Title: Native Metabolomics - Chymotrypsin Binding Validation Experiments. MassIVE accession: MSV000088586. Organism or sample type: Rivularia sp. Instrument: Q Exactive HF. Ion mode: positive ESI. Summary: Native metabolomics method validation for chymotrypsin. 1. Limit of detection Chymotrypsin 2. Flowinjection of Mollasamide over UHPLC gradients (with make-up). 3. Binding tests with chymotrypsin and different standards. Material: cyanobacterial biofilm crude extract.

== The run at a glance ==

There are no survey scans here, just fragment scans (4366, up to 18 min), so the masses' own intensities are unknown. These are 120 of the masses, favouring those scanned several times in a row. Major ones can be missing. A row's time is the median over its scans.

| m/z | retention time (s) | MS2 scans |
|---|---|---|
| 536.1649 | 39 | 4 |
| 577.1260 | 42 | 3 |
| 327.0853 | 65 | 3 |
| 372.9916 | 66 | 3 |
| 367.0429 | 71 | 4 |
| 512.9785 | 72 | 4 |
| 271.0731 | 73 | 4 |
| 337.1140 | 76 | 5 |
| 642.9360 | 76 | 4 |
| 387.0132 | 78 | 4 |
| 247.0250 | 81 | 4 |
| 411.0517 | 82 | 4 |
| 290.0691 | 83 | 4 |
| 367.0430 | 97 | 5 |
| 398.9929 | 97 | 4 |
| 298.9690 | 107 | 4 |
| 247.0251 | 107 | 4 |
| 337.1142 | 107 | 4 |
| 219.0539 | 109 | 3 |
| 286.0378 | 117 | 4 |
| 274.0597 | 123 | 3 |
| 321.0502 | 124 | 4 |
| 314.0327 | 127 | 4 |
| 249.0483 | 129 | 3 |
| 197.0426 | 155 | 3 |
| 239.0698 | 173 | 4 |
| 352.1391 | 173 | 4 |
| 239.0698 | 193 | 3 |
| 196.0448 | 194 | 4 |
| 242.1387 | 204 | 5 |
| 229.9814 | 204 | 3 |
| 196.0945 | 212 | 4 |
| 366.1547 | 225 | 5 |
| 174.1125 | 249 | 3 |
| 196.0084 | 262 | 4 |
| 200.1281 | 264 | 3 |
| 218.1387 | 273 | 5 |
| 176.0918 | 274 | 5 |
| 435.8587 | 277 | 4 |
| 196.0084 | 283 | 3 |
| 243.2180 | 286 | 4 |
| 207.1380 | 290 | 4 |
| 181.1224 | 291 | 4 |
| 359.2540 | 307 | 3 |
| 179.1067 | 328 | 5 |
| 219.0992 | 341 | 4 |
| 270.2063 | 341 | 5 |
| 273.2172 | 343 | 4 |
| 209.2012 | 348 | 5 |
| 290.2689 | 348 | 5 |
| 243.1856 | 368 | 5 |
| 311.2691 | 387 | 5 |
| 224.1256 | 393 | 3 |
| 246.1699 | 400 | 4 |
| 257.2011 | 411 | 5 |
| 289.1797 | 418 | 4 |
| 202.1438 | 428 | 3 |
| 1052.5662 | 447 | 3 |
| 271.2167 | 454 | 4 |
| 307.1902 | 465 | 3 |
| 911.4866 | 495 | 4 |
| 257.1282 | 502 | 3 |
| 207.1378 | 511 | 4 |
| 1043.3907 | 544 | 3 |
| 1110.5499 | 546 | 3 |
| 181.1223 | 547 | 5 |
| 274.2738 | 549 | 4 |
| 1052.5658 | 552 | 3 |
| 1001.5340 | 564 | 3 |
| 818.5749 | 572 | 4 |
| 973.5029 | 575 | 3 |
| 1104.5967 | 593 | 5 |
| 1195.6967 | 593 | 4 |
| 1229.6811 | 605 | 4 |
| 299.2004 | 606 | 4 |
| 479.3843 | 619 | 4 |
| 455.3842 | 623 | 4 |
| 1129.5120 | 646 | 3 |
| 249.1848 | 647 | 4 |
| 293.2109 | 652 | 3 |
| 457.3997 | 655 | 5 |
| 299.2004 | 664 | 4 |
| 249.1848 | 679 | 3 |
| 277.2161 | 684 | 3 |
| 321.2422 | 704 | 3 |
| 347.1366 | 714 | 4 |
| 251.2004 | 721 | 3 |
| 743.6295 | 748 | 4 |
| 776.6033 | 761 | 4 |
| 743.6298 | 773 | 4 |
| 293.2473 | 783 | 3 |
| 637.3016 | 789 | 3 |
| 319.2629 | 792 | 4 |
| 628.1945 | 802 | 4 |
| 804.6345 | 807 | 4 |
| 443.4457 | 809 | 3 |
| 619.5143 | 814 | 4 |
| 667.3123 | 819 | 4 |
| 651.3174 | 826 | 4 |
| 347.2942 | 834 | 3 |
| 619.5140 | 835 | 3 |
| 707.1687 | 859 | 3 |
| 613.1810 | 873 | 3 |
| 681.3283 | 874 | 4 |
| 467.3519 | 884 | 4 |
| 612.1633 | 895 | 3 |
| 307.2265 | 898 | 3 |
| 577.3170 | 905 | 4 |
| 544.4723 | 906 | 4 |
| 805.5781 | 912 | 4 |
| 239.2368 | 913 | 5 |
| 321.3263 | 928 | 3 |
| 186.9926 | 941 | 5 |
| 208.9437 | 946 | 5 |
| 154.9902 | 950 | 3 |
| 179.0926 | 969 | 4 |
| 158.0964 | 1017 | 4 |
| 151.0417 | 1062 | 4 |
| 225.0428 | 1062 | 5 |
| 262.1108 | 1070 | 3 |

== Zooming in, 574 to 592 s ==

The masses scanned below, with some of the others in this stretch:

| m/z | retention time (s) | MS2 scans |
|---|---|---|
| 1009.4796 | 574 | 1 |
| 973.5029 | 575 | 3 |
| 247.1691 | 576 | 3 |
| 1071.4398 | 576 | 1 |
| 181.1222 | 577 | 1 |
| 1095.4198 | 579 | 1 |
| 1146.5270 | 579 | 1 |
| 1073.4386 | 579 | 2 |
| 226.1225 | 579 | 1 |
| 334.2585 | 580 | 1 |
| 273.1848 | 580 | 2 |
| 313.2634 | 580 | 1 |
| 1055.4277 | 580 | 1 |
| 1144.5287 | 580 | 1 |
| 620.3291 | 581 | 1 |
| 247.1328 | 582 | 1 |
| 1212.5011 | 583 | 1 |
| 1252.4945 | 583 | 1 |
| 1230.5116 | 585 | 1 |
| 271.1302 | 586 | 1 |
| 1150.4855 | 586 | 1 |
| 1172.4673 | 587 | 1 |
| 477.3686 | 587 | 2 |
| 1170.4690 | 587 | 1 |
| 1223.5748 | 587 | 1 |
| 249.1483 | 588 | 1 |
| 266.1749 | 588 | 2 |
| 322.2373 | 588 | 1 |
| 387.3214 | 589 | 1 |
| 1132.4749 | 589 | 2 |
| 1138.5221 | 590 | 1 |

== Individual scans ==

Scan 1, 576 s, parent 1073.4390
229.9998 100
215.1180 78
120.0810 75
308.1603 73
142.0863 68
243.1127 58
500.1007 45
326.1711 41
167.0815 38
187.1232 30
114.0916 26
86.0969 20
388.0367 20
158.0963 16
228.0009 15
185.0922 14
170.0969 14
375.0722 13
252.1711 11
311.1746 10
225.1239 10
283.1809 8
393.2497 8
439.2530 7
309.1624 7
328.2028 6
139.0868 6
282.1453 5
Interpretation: Low-mass fragments fit 170.0969 C12H12N+, 167.0815 C8H11N2O2+, 142.0863 C7H12NO2+, 139.0868 C7H11N2O+, 120.0810 C8H10N+, 114.0916 C6H12NO+, 86.0969 C5H12N+. Often a marker: 120.0810 (phenylalanine immonium), 86.0969 (leucine or isoleucine immonium); isomers are possible.

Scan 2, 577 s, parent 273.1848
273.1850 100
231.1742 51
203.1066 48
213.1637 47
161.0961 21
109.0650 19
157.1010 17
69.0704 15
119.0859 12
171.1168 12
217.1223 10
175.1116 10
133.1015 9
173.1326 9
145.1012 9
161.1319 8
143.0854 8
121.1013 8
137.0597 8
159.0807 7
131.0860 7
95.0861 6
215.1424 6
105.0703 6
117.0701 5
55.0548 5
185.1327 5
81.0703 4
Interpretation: The ion is C18H25O2+. Estimated probability 1.00.
Fragment ions: 273.1850 = C18H25O2+ precursor | 231.1742 = C16H23O+ loss of C2H2O | 217.1223 = C14H17O2+ loss of C4H8 | 213.1637 = C16H21+ loss of C2H4O2 | 203.1066 = C13H15O2+ loss of C5H10 | 185.1327 = C14H17+ loss of C4H8O2 | 175.1116 = C12H15O+ loss of C6H10O | 173.1326 = C13H17+ | 171.1168 = C13H15+ | 161.1319 = C12H17+ | 161.0961 = C11H13O+ | 159.0807 = C11H11O+ | 157.1010 = C12H13+ | 145.1012 = C11H13+ | 143.0854 = C11H11+ | 137.0597 = C8H9O2+ | 133.1015 = C10H13+ | 131.0860 = C10H11+ | 121.1013 = C9H13+ | 119.0859 = C9H11+ | 117.0701 = C9H9+ | 109.0650 = C7H9O+ | 105.0703 = C8H9+ | 95.0861 = C7H11+ | 81.0703 = C6H9+ | 69.0704 = C5H9+ | 55.0548 = C4H7+

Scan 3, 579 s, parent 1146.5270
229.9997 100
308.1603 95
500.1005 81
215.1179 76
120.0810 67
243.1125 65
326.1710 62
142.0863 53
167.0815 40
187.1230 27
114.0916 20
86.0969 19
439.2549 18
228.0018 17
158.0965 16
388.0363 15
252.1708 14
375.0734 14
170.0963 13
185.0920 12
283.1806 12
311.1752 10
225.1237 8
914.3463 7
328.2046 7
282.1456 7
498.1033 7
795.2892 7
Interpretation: Low-mass fragments fit 167.0815 C8H11N2O2+, 158.0965 C11H12N+, 142.0863 C7H12NO2+, 120.0810 C8H10N+, 114.0916 C6H12NO+, 86.0969 C5H12N+. Often a marker: 120.0810 (phenylalanine immonium), 86.0969 (leucine or isoleucine immonium); isomers are possible.

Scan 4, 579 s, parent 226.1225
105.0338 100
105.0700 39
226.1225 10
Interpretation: The ion is C15H16NO+. Estimated probability 1.00.
Fragment ions: 226.1225 = C15H16NO+ precursor | 105.0700 = C8H9+ | 105.0338 = C7H5O+

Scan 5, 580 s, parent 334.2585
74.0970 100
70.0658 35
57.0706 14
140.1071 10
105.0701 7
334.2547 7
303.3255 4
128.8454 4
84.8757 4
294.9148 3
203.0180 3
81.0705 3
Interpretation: Candidate ion formulas, none certain: C17H36NO5+ 0.81. If C17H36NO5+: fragments: 105.0701 C8H9+, 57.0706 C4H9+.

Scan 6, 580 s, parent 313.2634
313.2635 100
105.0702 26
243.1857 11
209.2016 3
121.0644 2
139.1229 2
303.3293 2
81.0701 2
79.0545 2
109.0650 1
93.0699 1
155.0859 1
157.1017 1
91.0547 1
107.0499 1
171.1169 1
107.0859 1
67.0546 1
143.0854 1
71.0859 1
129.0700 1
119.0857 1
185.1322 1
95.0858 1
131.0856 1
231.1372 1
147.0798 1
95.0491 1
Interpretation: Best ion formula, uncertain: C21H33N2+. Estimated probability 0.76.
Fragment ions: 313.2635 = C21H33N2+ precursor | 243.1857 = C16H23N2+ loss of C5H10 | 209.2016 = C13H25N2+ | 139.1229 = C8H15N2+ | 105.0702 = C8H9+ | 93.0699 = C7H9+ | 81.0701 = C6H9+ | 79.0545 = C6H7+

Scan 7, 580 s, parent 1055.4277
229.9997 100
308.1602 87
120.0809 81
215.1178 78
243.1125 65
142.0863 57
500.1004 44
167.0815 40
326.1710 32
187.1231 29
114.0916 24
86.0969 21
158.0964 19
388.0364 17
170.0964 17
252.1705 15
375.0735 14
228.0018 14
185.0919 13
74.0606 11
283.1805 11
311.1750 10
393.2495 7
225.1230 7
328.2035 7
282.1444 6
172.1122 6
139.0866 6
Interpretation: Low-mass fragments fit 172.1122 C12H14N+, 170.0964 C12H12N+, 167.0815 C8H11N2O2+, 158.0964 C11H12N+, 142.0863 C7H12NO2+, 139.0866 C7H11N2O+, 120.0809 C8H10N+, 114.0916 C6H12NO+, 86.0969 C5H12N+, 74.0606 C3H8NO+. Often a marker: 120.0809 (phenylalanine immonium), 86.0969 (leucine or isoleucine immonium); isomers are possible.

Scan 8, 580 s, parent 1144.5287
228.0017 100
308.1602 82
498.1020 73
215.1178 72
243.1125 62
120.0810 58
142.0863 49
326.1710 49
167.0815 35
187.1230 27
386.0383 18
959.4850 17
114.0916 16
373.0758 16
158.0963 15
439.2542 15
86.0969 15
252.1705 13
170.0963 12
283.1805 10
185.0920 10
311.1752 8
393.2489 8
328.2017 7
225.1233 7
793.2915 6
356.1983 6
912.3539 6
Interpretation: Low-mass fragments fit 167.0815 C8H11N2O2+, 142.0863 C7H12NO2+, 120.0810 C8H10N+, 114.0916 C6H12NO+, 86.0969 C5H12N+. Often a marker: 120.0810 (phenylalanine immonium); isomers are possible.

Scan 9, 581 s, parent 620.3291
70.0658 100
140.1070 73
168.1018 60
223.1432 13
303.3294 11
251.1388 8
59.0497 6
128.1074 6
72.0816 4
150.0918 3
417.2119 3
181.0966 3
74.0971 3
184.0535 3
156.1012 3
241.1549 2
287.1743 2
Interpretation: Low-mass fragments fit 140.1070 C8H14NO+, 128.1074 C7H14NO+, 70.0658 C4H8N+, 59.0497 C3H7O+. Often a marker: 70.0658 (proline immonium); isomers are possible.

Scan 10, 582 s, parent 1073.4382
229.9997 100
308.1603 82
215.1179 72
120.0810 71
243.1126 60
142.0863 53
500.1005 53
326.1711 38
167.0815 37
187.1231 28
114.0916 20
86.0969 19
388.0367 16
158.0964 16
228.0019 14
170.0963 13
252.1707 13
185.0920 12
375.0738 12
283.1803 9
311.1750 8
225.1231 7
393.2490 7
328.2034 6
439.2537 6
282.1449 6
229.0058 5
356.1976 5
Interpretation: Low-mass fragments fit 167.0815 C8H11N2O2+, 158.0964 C11H12N+, 142.0863 C7H12NO2+, 120.0810 C8H10N+, 114.0916 C6H12NO+, 86.0969 C5H12N+. Often a marker: 120.0810 (phenylalanine immonium), 86.0969 (leucine or isoleucine immonium); isomers are possible.

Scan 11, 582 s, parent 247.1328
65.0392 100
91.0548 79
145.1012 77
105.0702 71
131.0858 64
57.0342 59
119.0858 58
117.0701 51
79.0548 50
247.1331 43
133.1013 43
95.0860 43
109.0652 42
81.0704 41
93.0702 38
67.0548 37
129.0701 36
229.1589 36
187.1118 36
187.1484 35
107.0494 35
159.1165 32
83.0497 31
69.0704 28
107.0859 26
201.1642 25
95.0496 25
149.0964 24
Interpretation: The ion is C15H19O3+. Estimated probability 0.99.
Fragment ions: 247.1331 = C15H19O3+ precursor | 187.1118 = C13H15O+ loss of C2H4O2 | 159.1165 = C12H15+ loss of C3H4O3 | 149.0964 = C10H13O+ loss of C5H6O2 | 145.1012 = C11H13+ | 133.1013 = C10H13+ | 131.0858 = C10H11+ | 129.0701 = C10H9+ | 119.0858 = C9H11+ | 117.0701 = C9H9+ | 109.0652 = C7H9O+ | 107.0859 = C8H11+ | 107.0494 = C7H7O+ | 105.0702 = C8H9+ | 95.0860 = C7H11+ | 95.0496 = C6H7O+ | 93.0702 = C7H9+ | 91.0548 = C7H7+ | 83.0497 = C5H7O+ | 81.0704 = C6H9+ | 79.0548 = C6H7+ | 69.0704 = C5H9+ | 67.0548 = C5H7+ | 65.0392 = C5H5+ | 57.0342 = C3H5O+

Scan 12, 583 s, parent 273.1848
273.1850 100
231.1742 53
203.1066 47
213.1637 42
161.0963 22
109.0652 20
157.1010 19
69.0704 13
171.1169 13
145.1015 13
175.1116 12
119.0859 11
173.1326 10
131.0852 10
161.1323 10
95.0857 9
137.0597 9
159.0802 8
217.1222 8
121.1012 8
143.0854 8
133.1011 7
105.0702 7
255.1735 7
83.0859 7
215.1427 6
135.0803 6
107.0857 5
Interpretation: The ion is C18H25O2+. Estimated probability 1.00.
Fragment ions: 273.1850 = C18H25O2+ precursor | 231.1742 = C16H23O+ loss of C2H2O | 217.1222 = C14H17O2+ loss of C4H8 | 215.1427 = C15H19O+ loss of C3H6O | 213.1637 = C16H21+ loss of C2H4O2 | 203.1066 = C13H15O2+ loss of C5H10 | 175.1116 = C12H15O+ loss of C6H10O | 173.1326 = C13H17+ | 171.1169 = C13H15+ | 161.1323 = C12H17+ | 161.0963 = C11H13O+ | 159.0802 = C11H11O+ | 157.1010 = C12H13+ | 145.1015 = C11H13+ | 143.0854 = C11H11+ | 137.0597 = C8H9O2+ | 135.0803 = C9H11O+ | 133.1011 = C10H13+ | 131.0852 = C10H11+ | 121.1012 = C9H13+ | 119.0859 = C9H11+ | 109.0652 = C7H9O+ | 107.0857 = C8H11+ | 105.0702 = C8H9+ | 95.0857 = C7H11+ | 83.0859 = C6H11+ | 69.0704 = C5H9+

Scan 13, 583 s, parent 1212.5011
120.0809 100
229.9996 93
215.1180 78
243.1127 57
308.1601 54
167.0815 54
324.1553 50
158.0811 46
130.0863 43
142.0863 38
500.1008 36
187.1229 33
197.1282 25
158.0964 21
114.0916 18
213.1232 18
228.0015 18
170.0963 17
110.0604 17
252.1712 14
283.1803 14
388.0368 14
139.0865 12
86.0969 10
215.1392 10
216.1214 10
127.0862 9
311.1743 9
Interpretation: Low-mass fragments fit 167.0815 C8H11N2O2+, 158.0964 C11H12N+, 158.0811 C7H12NO3+, 142.0863 C7H12NO2+, 139.0865 C7H11N2O+, 130.0863 C6H12NO2+, 120.0809 C8H10N+, 114.0916 C6H12NO+, 110.0604 C6H8NO+, 86.0969 C5H12N+. Often a marker: 120.0809 (phenylalanine immonium); isomers are possible.

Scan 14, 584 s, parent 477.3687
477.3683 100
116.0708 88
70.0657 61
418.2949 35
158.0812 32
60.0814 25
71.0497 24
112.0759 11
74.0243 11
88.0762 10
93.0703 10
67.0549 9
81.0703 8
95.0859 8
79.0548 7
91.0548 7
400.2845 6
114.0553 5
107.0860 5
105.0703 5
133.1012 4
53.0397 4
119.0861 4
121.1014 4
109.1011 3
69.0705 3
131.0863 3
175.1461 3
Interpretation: The ion is C28H49N2O4+. Estimated probability 0.99. Likely class: Carboxylic acids and derivatives.
Fragment ions: 477.3683 = C28H49N2O4+ precursor | 400.2845 = C25H38NO3+ | 158.0812 = C7H12NO3+ | 133.1012 = C10H13+ | 121.1014 = C9H13+ | 119.0861 = C9H11+ | 116.0708 = C5H10NO2+ | 114.0553 = C5H8NO2+ | 112.0759 = C6H10NO+ | 107.0860 = C8H11+ | 105.0703 = C8H9+ | 95.0859 = C7H11+ | 93.0703 = C7H9+ | 91.0548 = C7H7+ | 88.0762 = C4H10NO+ | 81.0703 = C6H9+ | 79.0548 = C6H7+ | 74.0243 = C2H4NO2+ | 71.0497 = C4H7O+ | 70.0657 = C4H8N+ | 67.0549 = C5H7+ | 60.0814 = C3H10N+ | 53.0397 = C4H5+

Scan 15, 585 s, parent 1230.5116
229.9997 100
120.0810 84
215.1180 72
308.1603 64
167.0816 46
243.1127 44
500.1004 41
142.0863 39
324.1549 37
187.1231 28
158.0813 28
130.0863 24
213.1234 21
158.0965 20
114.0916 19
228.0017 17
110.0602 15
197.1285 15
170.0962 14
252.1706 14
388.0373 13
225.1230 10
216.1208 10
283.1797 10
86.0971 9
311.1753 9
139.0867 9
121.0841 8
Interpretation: Low-mass fragments fit 167.0816 C8H11N2O2+, 158.0965 C11H12N+, 158.0813 C7H12NO3+, 142.0863 C7H12NO2+, 139.0867 C7H11N2O+, 130.0863 C6H12NO2+, 120.0810 C8H10N+, 114.0916 C6H12NO+, 110.0602 C6H8NO+, 86.0971 C5H12N+. Often a marker: 120.0810 (phenylalanine immonium); isomers are possible.

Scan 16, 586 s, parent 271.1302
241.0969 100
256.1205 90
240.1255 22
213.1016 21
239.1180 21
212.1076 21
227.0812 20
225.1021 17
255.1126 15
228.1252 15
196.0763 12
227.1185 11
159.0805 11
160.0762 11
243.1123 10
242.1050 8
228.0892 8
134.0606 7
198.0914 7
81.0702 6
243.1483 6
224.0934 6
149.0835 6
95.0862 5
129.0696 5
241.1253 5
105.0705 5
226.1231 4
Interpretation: The ion is C15H20NaO3+. This ion alone may not settle the call. Some main peaks are unassigned, so the spectrum may be mixed.

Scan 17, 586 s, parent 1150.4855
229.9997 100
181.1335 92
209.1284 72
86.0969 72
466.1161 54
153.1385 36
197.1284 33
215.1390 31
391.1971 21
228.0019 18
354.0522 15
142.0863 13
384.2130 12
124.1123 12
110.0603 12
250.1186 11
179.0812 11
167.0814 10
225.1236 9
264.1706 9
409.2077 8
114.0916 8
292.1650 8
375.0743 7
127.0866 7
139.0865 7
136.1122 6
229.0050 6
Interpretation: Low-mass fragments fit 153.1385 C9H17N2+, 142.0863 C7H12NO2+, 139.0865 C7H11N2O+, 136.1122 C9H14N+, 127.0866 C6H11N2O+, 124.1123 C8H14N+, 114.0916 C6H12NO+, 110.0603 C6H8NO+, 86.0969 C5H12N+. Often a marker: 86.0969 (leucine or isoleucine immonium); isomers are possible.

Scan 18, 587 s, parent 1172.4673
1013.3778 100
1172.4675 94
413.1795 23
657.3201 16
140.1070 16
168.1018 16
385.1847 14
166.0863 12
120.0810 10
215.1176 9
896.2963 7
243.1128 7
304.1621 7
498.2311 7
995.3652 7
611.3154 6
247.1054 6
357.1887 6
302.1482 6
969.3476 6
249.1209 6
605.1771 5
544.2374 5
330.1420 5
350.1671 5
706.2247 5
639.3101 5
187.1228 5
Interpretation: Low-mass fragments fit 140.1070 C8H14NO+, 120.0810 C8H10N+.

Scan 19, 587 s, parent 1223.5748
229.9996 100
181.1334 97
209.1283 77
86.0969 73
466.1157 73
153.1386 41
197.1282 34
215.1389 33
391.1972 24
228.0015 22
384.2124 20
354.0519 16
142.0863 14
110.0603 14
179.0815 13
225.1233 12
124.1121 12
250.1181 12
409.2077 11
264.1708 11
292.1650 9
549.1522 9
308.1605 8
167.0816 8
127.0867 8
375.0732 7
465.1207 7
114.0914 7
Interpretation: Low-mass fragments fit 167.0816 C8H11N2O2+, 153.1386 C9H17N2+, 142.0863 C7H12NO2+, 127.0867 C6H11N2O+, 124.1121 C8H14N+, 114.0914 C6H12NO+, 110.0603 C6H8NO+, 86.0969 C5H12N+. Often a marker: 86.0969 (leucine or isoleucine immonium); isomers are possible.

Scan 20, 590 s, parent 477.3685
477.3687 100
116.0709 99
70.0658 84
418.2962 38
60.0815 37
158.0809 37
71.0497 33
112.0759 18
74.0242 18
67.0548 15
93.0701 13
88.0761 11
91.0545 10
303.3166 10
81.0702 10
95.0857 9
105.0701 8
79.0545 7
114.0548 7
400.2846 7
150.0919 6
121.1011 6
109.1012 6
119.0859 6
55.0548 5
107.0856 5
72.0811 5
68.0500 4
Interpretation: The ion is C28H49N2O4+. Estimated probability 0.99. Likely class: Carboxylic acids and derivatives.
Fragment ions: 477.3687 = C28H49N2O4+ precursor | 418.2962 = C25H40NO4+ loss of C3H9N | 400.2846 = C25H38NO3+ | 158.0809 = C7H12NO3+ | 150.0919 = C9H12NO+ | 121.1011 = C9H13+ | 119.0859 = C9H11+ | 116.0709 = C5H10NO2+ | 114.0548 = C5H8NO2+ | 112.0759 = C6H10NO+ | 109.1012 = C8H13+ | 107.0856 = C8H11+ | 105.0701 = C8H9+ | 95.0857 = C7H11+ | 93.0701 = C7H9+ | 91.0545 = C7H7+ | 88.0761 = C4H10NO+ | 81.0702 = C6H9+ | 79.0545 = C6H7+ | 74.0242 = C2H4NO2+ | 72.0811 = C4H10N+ | 71.0497 = C4H7O+ | 70.0658 = C4H8N+ | 68.0500 = C4H6N+ | 67.0548 = C5H7+ | 60.0815 = C3H10N+ | 55.0548 = C4H7+

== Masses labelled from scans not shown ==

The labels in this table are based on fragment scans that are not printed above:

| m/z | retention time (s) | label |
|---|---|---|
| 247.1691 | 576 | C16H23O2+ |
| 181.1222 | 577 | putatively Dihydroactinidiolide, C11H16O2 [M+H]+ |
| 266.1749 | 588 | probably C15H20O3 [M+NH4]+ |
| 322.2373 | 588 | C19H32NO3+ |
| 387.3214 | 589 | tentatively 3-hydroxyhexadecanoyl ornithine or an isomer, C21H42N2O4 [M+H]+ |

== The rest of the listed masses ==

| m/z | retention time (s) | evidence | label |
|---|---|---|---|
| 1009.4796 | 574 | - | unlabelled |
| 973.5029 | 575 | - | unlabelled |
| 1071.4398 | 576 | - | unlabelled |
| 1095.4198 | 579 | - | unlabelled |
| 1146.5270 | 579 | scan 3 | unlabelled |
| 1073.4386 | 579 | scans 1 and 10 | unlabelled |
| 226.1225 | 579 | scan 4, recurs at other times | C15H16NO+ (perhaps background, or a peak's tail) |
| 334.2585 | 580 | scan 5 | unlabelled |
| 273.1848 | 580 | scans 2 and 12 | C18H25O2+ |
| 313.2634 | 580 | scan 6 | tentatively C21H33N2+ |
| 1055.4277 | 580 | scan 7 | unlabelled |
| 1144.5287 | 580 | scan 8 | unlabelled |
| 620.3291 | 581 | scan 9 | unlabelled |
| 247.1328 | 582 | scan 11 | C15H19O3+ |
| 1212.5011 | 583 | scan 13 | unlabelled |
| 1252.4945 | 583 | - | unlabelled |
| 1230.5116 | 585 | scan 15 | unlabelled |
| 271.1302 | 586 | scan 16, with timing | probably [M+Na]+ of the molecule that gives 266.1749 (C15H20O3) |
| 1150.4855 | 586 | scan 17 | unlabelled |
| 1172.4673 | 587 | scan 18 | unlabelled |
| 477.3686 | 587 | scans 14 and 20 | C28H49N2O4+ |
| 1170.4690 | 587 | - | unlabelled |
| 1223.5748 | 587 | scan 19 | unlabelled |
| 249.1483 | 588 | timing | probably [M+H]+ of the molecule that gives 266.1749 (C15H20O3) |
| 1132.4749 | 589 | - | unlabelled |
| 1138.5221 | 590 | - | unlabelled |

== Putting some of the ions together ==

- At 588 s, 3 masses probably come from one molecule, C15H20O3: 266.1749 [M+NH4]+, 249.1483 [M+H]+ and 271.1302 [M+Na]+.